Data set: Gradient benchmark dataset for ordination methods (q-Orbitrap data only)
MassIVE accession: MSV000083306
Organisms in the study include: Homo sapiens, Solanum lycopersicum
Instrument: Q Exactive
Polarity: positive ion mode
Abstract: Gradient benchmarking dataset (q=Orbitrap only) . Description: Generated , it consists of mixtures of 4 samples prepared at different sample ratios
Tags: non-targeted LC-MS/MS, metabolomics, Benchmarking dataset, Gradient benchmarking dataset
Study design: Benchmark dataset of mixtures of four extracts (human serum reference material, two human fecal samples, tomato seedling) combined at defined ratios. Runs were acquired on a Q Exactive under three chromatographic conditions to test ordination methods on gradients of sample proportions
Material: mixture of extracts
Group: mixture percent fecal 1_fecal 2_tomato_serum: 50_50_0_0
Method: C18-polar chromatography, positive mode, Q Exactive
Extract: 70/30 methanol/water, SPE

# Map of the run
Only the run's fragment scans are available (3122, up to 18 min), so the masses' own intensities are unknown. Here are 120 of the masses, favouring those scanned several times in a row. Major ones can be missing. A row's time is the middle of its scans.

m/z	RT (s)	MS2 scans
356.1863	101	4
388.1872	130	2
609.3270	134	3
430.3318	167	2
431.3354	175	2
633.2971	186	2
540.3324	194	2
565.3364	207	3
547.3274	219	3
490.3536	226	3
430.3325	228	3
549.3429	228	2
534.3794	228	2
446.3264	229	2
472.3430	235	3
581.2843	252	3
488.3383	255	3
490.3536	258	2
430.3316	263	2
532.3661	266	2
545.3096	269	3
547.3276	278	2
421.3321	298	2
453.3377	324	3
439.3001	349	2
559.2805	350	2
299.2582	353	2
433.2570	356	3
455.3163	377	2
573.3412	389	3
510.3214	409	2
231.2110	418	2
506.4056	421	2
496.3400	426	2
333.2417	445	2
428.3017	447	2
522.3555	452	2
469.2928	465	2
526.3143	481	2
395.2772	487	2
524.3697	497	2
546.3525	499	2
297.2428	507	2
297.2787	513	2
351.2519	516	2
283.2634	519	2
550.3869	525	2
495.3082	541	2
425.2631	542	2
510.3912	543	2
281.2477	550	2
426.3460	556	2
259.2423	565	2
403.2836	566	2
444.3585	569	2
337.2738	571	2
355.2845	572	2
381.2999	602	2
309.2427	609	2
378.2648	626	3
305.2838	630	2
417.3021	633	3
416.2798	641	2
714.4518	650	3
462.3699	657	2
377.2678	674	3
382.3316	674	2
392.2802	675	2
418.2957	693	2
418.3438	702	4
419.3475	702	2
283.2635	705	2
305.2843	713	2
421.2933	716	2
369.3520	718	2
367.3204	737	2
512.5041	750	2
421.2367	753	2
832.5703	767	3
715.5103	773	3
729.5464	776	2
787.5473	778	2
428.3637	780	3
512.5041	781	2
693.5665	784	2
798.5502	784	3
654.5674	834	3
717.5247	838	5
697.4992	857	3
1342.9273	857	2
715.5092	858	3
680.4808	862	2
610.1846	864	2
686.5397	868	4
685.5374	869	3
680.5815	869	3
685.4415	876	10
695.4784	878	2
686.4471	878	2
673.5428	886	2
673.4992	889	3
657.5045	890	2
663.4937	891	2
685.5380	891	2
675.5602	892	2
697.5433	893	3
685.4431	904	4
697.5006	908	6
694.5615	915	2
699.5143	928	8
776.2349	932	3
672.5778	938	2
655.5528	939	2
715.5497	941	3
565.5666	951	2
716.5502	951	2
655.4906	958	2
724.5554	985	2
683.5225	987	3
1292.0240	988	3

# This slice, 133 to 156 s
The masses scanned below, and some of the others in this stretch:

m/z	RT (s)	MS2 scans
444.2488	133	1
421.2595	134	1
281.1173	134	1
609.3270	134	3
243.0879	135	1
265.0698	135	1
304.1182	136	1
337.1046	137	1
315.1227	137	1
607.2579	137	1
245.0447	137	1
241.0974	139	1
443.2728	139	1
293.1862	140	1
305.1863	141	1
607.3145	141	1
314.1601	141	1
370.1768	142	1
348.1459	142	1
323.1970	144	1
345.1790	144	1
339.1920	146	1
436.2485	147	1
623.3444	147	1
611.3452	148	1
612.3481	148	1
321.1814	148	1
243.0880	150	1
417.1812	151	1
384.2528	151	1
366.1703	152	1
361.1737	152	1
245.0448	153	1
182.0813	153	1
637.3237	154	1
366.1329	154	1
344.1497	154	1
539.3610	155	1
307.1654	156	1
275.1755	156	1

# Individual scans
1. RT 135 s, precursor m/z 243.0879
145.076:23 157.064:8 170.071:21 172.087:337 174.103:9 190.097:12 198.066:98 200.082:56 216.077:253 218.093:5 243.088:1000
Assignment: [M+H]+ of lumichrome (C12H10N4O2); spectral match. Cc1cc2nc3[nH]c(=O)[nH]c(=O)c3nc2cc1C Regioisomers cannot be ruled out by MS2. Class: Pteridines and derivatives.
Annotated peaks: m/z 145.076 C9H9N2+ loss of C3H2N2O2; m/z 170.071 C10H8N3+ loss of C2H3NO2; m/z 172.087 C10H10N3+ loss of C2HNO2; m/z 198.066 C11H8N3O+ loss of CH3NO; m/z 200.082 C11H10N3O+ loss of HNCO; m/z 216.077 C11H10N3O2+ loss of HCN; m/z 243.088 precursor

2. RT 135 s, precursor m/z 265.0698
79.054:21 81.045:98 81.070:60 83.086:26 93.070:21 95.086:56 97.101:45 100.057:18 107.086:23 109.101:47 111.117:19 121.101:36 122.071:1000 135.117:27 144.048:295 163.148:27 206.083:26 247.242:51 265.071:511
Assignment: Elutes with scan 1, and together they fit one molecule, C12H10N4O2, as [M+H]+ there and [M+Na]+ here. [M+Na]+ of C12H10N4O2, probably lumichrome, Cc1cc2nc3[nH]c(=O)[nH]c(=O)c3nc2cc1C. (p = 0.88). Likely class: Pteridines and derivatives. This ion alone may not settle the call.
Annotated peaks: m/z 81.045 C4H5N2+; m/z 122.071 C6H8N3+; m/z 265.071 precursor

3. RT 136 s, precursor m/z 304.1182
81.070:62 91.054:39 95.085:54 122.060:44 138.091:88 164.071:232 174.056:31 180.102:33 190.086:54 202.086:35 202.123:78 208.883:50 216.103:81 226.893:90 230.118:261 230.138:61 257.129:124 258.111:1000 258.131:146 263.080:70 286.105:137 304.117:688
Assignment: Ion formula C16H18NO5+; adduct and structure open.

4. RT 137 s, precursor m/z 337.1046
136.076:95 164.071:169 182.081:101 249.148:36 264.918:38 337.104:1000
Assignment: Ion formula C18H18NaO5+; adduct and structure open. This ion alone may not settle the call.

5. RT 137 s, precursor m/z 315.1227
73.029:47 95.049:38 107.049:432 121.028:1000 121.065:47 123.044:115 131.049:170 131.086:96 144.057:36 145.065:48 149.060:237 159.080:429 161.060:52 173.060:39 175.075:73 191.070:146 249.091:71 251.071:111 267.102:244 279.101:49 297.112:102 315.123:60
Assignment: [M+H]+ of C18H18O5; a weak lead is O=C(c1ccc(O)cc1)C1COC(c2ccc(O)cc2)C1CO or something close to it. (p = 0.50).
Annotated peaks: m/z 73.029 C3H5O2+; m/z 107.049 C7H7O+; m/z 121.028 C7H5O2+; m/z 121.065 C8H9O+; m/z 123.044 C7H7O2+; m/z 131.049 C9H7O+; m/z 131.086 C10H11+; m/z 145.065 C10H9O+; m/z 149.060 C9H9O2+; m/z 159.080 C11H11O+; m/z 161.060 C10H9O2+; m/z 175.075 C11H11O2+; m/z 191.070 C11H11O3+; m/z 249.091 C17H13O2+; m/z 251.071 C16H11O3+; m/z 267.102 C17H15O3+ loss of CH4O2; m/z 279.101 C18H15O3+ loss of 2 H2O; m/z 297.112 C18H17O4+ loss of H2O; m/z 315.123 precursor
Ranked candidates for C18H18O5 [M+H]+: 0.29 O=C(c1ccc(O)cc1)C1COC(c2ccc(O)cc2)C1CO; 0.71 other

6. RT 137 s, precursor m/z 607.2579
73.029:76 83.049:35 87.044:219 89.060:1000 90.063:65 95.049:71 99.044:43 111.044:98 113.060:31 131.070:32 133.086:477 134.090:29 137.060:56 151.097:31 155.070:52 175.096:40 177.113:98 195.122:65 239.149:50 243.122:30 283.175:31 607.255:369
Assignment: Candidate ion formulas, none certain: C25H44NaO15+ 0.55. The first would be C25H44O15 as [M+Na]+. If C25H44NaO15+: peaks explained: 239.149 C10H23O6+, 195.122 C8H19O5+, 177.113 C8H17O4+, 155.070 C8H11O3+, 137.060 C8H9O2+, 133.086 C6H13O3+, 111.044 C6H7O2+, 99.044 C5H7O2+, 95.049 C6H7O+, 89.060 C4H9O2+, 87.044 C4H7O2+, 73.029 C3H5O2+.

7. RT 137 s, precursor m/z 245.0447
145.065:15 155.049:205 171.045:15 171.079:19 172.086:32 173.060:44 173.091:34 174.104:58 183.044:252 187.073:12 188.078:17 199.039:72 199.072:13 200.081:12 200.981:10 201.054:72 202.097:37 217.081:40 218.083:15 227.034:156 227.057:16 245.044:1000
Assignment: Likely formula C13H8O5 ([M+H]+, ion C13H9O5+). (p = 0.91).
Annotated peaks: m/z 145.065 C10H9O+ loss of C3O4; m/z 155.049 C11H7O+ loss of C2H2O4; m/z 171.045 C11H7O2+ loss of C2H2O3; m/z 173.060 C11H9O2+ loss of C2O3; m/z 183.044 C12H7O2+ loss of CH2O3; m/z 199.039 C12H7O3+ loss of CH2O2; m/z 201.054 C12H9O3+ loss of CO2; m/z 227.034 C13H7O4+ loss of H2O; m/z 245.044 precursor
Ranked candidates for C13H8O5 [M+H]+: 0.25 Urolithin C, O=c1oc2cc(O)ccc2c2cc(O)c(O)cc12; 0.07 4,9,10-trihydroxybenzo[c]chromen-6-one, O=c1oc2c(O)cccc2c2c(O)c(O)ccc12; 0.68 other

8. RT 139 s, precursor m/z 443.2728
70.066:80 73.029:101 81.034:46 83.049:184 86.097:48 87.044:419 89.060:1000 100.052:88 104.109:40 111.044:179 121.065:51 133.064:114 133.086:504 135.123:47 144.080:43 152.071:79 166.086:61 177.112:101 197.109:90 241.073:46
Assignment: Low-mass fragments fit 166.086 C9H12NO2+, 152.071 C8H10NO2+, 133.086 C6H13O3+, 133.064 C9H9O+, 121.065 C8H9O+, 111.044 C6H7O2+, 89.060 C4H9O2+, 87.044 C4H7O2+, 83.049 C5H7O+, 73.029 C3H5O2+, 70.066 C4H8N+.

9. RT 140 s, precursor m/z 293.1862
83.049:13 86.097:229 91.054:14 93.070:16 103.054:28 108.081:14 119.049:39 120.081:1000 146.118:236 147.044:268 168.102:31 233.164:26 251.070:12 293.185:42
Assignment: [M+H]+ of C16H24N2O3; a weak lead is COC(=O)C(CC(C)C)NC(=O)C(N)Cc1ccccc1 or something close to it. (p = 0.52). Likely class: Carboxylic acids and derivatives.
Annotated peaks: m/z 86.097 C5H12N+; m/z 120.081 C8H10N+; m/z 146.118 C7H16NO2+; m/z 147.044 C9H7O2+; m/z 293.185 precursor
Ranked candidates for C16H24N2O3 [M+H]+: 0.28 COC(=O)C(CC(C)C)NC(=O)C(N)Cc1ccccc1; 0.07 COC(=O)C(Cc1ccccc1)NC(=O)C(N)CC(C)C; 0.03 CCC(C)C(NC(=O)C(N)Cc1ccccc1)C(=O)OC (in silico); 0.62 other

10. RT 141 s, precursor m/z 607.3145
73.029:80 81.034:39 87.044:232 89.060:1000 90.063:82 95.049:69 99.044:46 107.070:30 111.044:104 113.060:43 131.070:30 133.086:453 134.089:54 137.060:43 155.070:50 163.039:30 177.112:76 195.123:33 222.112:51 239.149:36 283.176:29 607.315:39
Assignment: Low-mass fragments fit 133.086 C6H13O3+, 111.044 C6H7O2+, 95.049 C6H7O+, 89.060 C4H9O2+, 87.044 C4H7O2+, 73.029 C3H5O2+.

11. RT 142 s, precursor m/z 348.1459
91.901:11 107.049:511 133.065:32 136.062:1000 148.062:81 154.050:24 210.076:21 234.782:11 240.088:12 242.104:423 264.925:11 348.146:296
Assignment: Likely formula C19H17N5O2 ([M+H]+, ion C19H18N5O2+). (p = 0.75).
Annotated peaks: m/z 107.049 C7H7O+; m/z 136.062 C5H6N5+; m/z 148.062 C6H6N5+; m/z 242.104 C12H12N5O+; m/z 348.146 precursor

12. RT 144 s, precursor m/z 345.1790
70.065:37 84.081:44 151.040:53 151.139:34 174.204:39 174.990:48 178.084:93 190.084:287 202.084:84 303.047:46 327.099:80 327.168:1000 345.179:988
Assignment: Precursor loses H2O to 327.168. Candidate ion formulas, none certain: C17H26N2NaO4+ 0.14.

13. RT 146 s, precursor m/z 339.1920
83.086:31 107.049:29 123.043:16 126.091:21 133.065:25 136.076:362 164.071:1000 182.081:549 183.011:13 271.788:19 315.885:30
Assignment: Best ion formula, uncertain: C17H27N2O5+. This ion alone may not settle the call. (p = 0.87).
Annotated peaks: m/z 136.076 C8H10NO+; m/z 164.071 C9H10NO2+; m/z 182.081 C9H12NO3+

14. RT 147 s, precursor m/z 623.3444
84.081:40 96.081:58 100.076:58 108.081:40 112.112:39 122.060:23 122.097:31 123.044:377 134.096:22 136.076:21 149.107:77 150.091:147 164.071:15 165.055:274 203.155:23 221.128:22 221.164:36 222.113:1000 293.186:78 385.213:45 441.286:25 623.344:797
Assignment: Low-mass fragments fit 150.091 C9H12NO+, 149.107 C9H13N2+, 123.044 C7H7O2+, 100.076 C5H10NO+, 96.081 C6H10N+. Candidate ion formulas, none certain: C34H47N4O7+ 0.18.

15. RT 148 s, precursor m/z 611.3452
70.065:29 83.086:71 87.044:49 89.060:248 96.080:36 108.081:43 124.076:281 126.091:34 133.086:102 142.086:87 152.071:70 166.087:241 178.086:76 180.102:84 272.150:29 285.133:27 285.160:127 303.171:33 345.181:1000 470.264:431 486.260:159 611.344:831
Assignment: Likely formula C33H46N4O7 ([M+H]+, ion C33H47N4O7+). (p = 0.84). Likely class: Tetrapyrroles and derivatives.
Annotated peaks: m/z 83.086 C6H11+; m/z 87.044 C4H7O2+; m/z 108.081 C7H10N+; m/z 124.076 C7H10NO+; m/z 142.086 C7H12NO2+; m/z 152.071 C8H10NO2+; m/z 166.087 C9H12NO2+; m/z 178.086 C10H12NO2+; m/z 180.102 C10H14NO2+; m/z 285.160 C17H21N2O2+; m/z 345.181 C19H25N2O4+; m/z 470.264 C26H36N3O5+; m/z 486.260 C26H36N3O6+; m/z 611.344 precursor
Ranked candidates for C33H46N4O7 [M+H]+: 0.09 CCC1C(C=C2NC(Cc3[nH]c(CC4NC(=O)C(C(C)O)=C4C)c(C)c3CCC(=O)O)=C(CCC(=O)O)C2C)NC(=O)C1C; 0.07 CCC1C(CC2=NC(Cc3[nH]c(CC4NC(=O)C(CCO)=C4C)c(C)c3CCC(=O)O)C(CCC(=O)O)=C2C)NC(=O)C1C (in silico); 0.04 CCC1=C(C)C(Cc2[nH]c(Cc3[nH]c(CC4NC(=O)C(C)C4CCO)c(C)c3CCC(=O)O)c(CCC(=O)O)c2C)NC1=O (in silico); 0.80 other

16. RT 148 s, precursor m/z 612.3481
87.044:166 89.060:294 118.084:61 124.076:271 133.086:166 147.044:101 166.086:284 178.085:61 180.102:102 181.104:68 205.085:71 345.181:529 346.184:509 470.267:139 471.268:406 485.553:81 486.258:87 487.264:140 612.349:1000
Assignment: Likely formula C33H46N4O7 ([M+H]+, ion C33H47N4O7+). (p = 0.82) Likely class: Tetrapyrroles and derivatives. The selected precursor is its M+1 isotope peak.

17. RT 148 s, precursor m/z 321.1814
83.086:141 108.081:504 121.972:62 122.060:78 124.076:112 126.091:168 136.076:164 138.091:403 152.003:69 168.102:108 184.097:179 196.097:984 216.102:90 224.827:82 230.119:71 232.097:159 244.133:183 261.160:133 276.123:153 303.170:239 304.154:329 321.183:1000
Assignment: Ion formula C17H25N2O4+; adduct and structure open. (p = 0.94).
Annotated peaks: m/z 83.086 C6H11+; m/z 108.081 C7H10N+; m/z 122.060 C7H8NO+; m/z 124.076 C7H10NO+; m/z 126.091 C7H12NO+; m/z 136.076 C8H10NO+; m/z 138.091 C8H12NO+; m/z 168.102 C9H14NO2+; m/z 184.097 C9H14NO3+; m/z 196.097 C10H14NO3+; m/z 216.102 C13H14NO2+; m/z 232.097 C13H14NO3+ loss of C4H11NO; m/z 244.133 C15H18NO2+ loss of C2H7NO2; m/z 261.160 C15H21N2O2+ loss of C2H4O2; m/z 276.123 C15H18NO4+ loss of C2H7N; m/z 303.170 C17H23N2O3+ loss of H2O; m/z 304.154 C17H22NO4+ loss of NH3; m/z 321.183 precursor

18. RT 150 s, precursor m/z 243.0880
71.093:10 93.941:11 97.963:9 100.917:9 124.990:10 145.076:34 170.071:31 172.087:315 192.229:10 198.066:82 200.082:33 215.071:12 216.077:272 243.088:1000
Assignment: [M+H]+ of lumichrome (C12H10N4O2); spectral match. Cc1cc2nc3[nH]c(=O)[nH]c(=O)c3nc2cc1C. Belongs to Organoheterocyclic compounds / Pteridines and derivatives.
Annotated peaks: m/z 145.076 C9H9N2+ loss of C3H2N2O2; m/z 170.071 C10H8N3+ loss of C2H3NO2; m/z 172.087 C10H10N3+ loss of C2HNO2; m/z 198.066 C11H8N3O+ loss of CH3NO; m/z 200.082 C11H10N3O+ loss of HNCO; m/z 216.077 C11H10N3O2+ loss of HCN; m/z 243.088 precursor

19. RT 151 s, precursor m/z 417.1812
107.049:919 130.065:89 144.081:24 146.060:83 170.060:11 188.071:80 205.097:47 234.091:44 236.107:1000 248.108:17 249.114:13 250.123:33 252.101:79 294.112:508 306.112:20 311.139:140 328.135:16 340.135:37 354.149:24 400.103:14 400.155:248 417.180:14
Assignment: Likely formula C25H24N2O4 ([M+H]+, ion C25H25N2O4+). (p = 0.82).
Annotated peaks: m/z 107.049 C7H7O+; m/z 130.065 C9H8N+; m/z 146.060 C9H8NO+; m/z 188.071 C11H10NO2+; m/z 205.097 C11H13N2O2+; m/z 234.091 C16H12NO+; m/z 236.107 C16H14NO+; m/z 252.101 C16H14NO2+; m/z 294.112 C18H16NO3+; m/z 311.139 C18H19N2O3+; m/z 400.155 C25H22NO4+ loss of NH3; m/z 417.180 precursor

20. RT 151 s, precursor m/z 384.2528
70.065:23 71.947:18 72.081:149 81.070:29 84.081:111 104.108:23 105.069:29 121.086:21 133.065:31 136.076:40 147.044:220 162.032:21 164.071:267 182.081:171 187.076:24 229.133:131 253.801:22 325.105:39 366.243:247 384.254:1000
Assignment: Best ion formula, uncertain: C24H34NO3+. (p = 0.73).
Annotated peaks: m/z 70.065 C4H8N+; m/z 72.081 C4H10N+; m/z 81.070 C6H9+; m/z 84.081 C5H10N+; m/z 104.108 C5H14NO+; m/z 105.069 C8H9+; m/z 133.065 C9H9O+; m/z 136.076 C8H10NO+; m/z 147.044 C9H7O2+; m/z 164.071 C9H10NO2+; m/z 182.081 C9H12NO3+; m/z 187.076 C12H11O2+; m/z 366.243 C24H32NO2+ loss of H2O; m/z 384.254 precursor
Ranked candidates for C24H33NO3 [M+H]+: 0.24 CCCCCCC(=Cc1ccccc1)CN(C)CC(O)c1ccc(O)c(O)c1; 0.76 other

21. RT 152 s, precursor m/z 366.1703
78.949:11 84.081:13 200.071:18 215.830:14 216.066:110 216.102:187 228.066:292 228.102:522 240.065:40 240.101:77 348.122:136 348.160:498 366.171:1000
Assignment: Ion formula C22H24NO4+; adduct and structure open. (p = 0.99).
Annotated peaks: m/z 216.066 C12H10NO3+; m/z 216.102 C13H14NO2+; m/z 228.066 C13H10NO3+; m/z 228.102 C14H14NO2+; m/z 240.065 C14H10NO3+; m/z 240.101 C15H14NO2+; m/z 348.160 C22H22NO3+ loss of H2O; m/z 366.171 precursor

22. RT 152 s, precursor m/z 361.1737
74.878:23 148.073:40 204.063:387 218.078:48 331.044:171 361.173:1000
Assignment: Best ion formula, uncertain: C17H26N2NaO5+. (p = 0.90).
Annotated peaks: m/z 148.073 C7H11NNaO+; m/z 204.063 C9H11NNaO3+; m/z 218.078 C10H13NNaO3+; m/z 361.173 precursor

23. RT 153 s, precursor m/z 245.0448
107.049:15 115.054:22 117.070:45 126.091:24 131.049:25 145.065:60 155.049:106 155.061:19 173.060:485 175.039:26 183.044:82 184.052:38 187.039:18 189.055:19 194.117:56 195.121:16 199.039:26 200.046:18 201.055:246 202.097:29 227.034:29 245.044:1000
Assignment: [M+H]+ of C13H8O5; a weak lead is Urolithin C, O=c1oc2cc(O)ccc2c2cc(O)c(O)cc12 or something close to it. (p = 0.64).
Annotated peaks: m/z 115.054 C9H7+; m/z 131.049 C9H7O+; m/z 145.065 C10H9O+ loss of C3O4; m/z 155.049 C11H7O+ loss of C2H2O4; m/z 173.060 C11H9O2+ loss of C2O3; m/z 175.039 C10H7O3+ loss of C3H2O2; m/z 183.044 C12H7O2+ loss of CH2O3; m/z 199.039 C12H7O3+ loss of CH2O2; m/z 201.055 C12H9O3+ loss of CO2; m/z 227.034 C13H7O4+ loss of H2O; m/z 245.044 precursor
Ranked candidates for C13H8O5 [M+H]+: 0.13 Urolithin C, O=c1oc2cc(O)ccc2c2cc(O)c(O)cc12; 0.13 urolithin M7, O=c1oc2cc(O)ccc2c2c(O)cc(O)cc12; 0.13 1,3,8-trihydroxybenzo[c]chromen-6-one, O=c1oc2cc(O)cc(O)c2c2ccc(O)cc12; 0.61 other

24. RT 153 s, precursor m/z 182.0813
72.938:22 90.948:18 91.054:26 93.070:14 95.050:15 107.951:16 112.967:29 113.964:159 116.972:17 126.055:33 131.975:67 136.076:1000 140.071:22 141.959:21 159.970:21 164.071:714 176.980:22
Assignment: Likely formula C9H11NO3 ([M+H]+, ion C9H12NO3+). (p = 0.89).
Annotated peaks: m/z 136.076 C8H10NO+ loss of CH2O2; m/z 164.071 C9H10NO2+ loss of H2O

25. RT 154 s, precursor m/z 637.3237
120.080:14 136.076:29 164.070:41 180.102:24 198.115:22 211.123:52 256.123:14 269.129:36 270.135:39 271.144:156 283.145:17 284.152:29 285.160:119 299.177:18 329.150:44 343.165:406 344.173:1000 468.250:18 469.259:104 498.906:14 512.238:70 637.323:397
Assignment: Likely formula C17H22N2O4 ([2M+H]+, ion C34H45N4O8+). This ion alone may not settle the call. (p = 0.87).
Annotated peaks: m/z 164.070 C9H10NO2+; m/z 211.123 C14H15N2+; m/z 271.144 C16H19N2O2+; m/z 285.160 C17H21N2O2+; m/z 329.150 C18H21N2O4+; m/z 343.165 C19H23N2O4+; m/z 344.173 C19H24N2O4+•; m/z 512.238 C27H34N3O7+; m/z 637.323 precursor

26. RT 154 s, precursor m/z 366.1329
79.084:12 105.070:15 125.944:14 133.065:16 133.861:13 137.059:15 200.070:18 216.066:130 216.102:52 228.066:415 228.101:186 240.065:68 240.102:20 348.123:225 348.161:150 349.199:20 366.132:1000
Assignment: Likely formula C19H21NO5 ([M+Na]+, ion C19H21NNaO5+). This ion alone may not settle the call. (p = 0.77).
Annotated peaks: m/z 200.070 C12H10NO2+; m/z 216.066 C12H10NO3+; m/z 216.102 C13H14NO2+; m/z 228.066 C13H10NO3+; m/z 240.065 C14H10NO3+; m/z 240.102 C15H14NO2+; m/z 366.132 precursor

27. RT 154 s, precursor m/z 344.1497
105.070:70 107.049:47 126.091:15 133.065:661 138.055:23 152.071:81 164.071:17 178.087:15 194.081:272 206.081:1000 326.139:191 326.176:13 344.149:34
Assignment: Comes out with scan 26, and together they fit one molecule, C19H21NO5, as [M+Na]+ there and [M+H]+ here. So this ion is probably C19H22NO5+.
Annotated peaks: m/z 105.070 C8H9+; m/z 107.049 C7H7O+; m/z 133.065 C9H9O+; m/z 152.071 C8H10NO2+; m/z 194.081 C10H12NO3+; m/z 206.081 C11H12NO3+; m/z 326.139 C19H20NO4+ loss of H2O; m/z 344.149 precursor

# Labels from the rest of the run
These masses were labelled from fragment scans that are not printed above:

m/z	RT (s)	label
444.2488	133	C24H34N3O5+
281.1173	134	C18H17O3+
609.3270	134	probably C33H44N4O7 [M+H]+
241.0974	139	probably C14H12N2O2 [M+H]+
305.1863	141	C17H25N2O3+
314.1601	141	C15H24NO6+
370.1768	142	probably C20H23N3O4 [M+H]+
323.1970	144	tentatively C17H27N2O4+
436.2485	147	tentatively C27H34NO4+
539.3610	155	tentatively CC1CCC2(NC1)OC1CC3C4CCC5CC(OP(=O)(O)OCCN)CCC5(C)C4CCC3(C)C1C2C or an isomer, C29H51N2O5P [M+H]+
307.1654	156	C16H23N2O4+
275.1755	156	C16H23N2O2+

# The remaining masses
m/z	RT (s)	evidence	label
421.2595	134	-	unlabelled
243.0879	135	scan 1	putatively lumichrome, C12H10N4O2 [M+H]+
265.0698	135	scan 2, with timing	probably [M+Na]+ of the molecule that gives 243.0879 (putatively lumichrome)
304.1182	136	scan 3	probably C16H18NO5+
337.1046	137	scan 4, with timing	probably [M+Na]+ of the molecule that gives 315.1227 (tentatively O=C(c1ccc(O)cc1)C1COC(c2ccc(O)cc2)C1CO or an isomer)
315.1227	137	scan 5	tentatively O=C(c1ccc(O)cc1)C1COC(c2ccc(O)cc2)C1CO or an isomer, C18H18O5 [M+H]+
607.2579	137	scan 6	unlabelled
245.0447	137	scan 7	probably C13H8O5 [M+H]+
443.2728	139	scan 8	unlabelled
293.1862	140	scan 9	tentatively COC(=O)C(CC(C)C)NC(=O)C(N)Cc1ccccc1 or an isomer, C16H24N2O3 [M+H]+
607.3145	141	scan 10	unlabelled
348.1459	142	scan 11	probably C19H17N5O2 [M+H]+
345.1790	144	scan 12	unlabelled
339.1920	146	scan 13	tentatively C17H27N2O5+
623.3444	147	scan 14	unlabelled
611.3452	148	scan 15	probably C33H46N4O7 [M+H]+
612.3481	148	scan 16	perhaps an isotope peak of C33H47N4O7+
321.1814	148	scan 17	C17H25N2O4+
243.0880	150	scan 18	putatively lumichrome, C12H10N4O2 [M+H]+
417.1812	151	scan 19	probably C25H24N2O4 [M+H]+
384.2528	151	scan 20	tentatively C24H34NO3+
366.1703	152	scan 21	C22H24NO4+
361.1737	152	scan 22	tentatively C17H26N2NaO5+
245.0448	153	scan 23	tentatively Urolithin C or an isomer, C13H8O5 [M+H]+
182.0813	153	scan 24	probably C9H11NO3 [M+H]+
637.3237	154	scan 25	probably C17H22N2O4 [2M+H]+
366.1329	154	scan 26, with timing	probably [M+Na]+ of the molecule that gives 344.1497 (C19H21NO5)
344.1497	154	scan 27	probably C19H21NO5 [M+H]+

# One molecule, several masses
- At 135 s, 2 masses probably come from one molecule, putatively lumichrome (C12H10N4O2): 243.0879 [M+H]+ and 265.0698 [M+Na]+.
- At 137 s, 2 masses probably come from one molecule, tentatively O=C(c1ccc(O)cc1)C1COC(c2ccc(O)cc2)C1CO or an isomer (C18H18O5): 315.1227 [M+H]+ and 337.1046 [M+Na]+.
- At 154 s, 2 masses probably come from one molecule, C19H21NO5: 344.1497 [M+H]+ and 366.1329 [M+Na]+.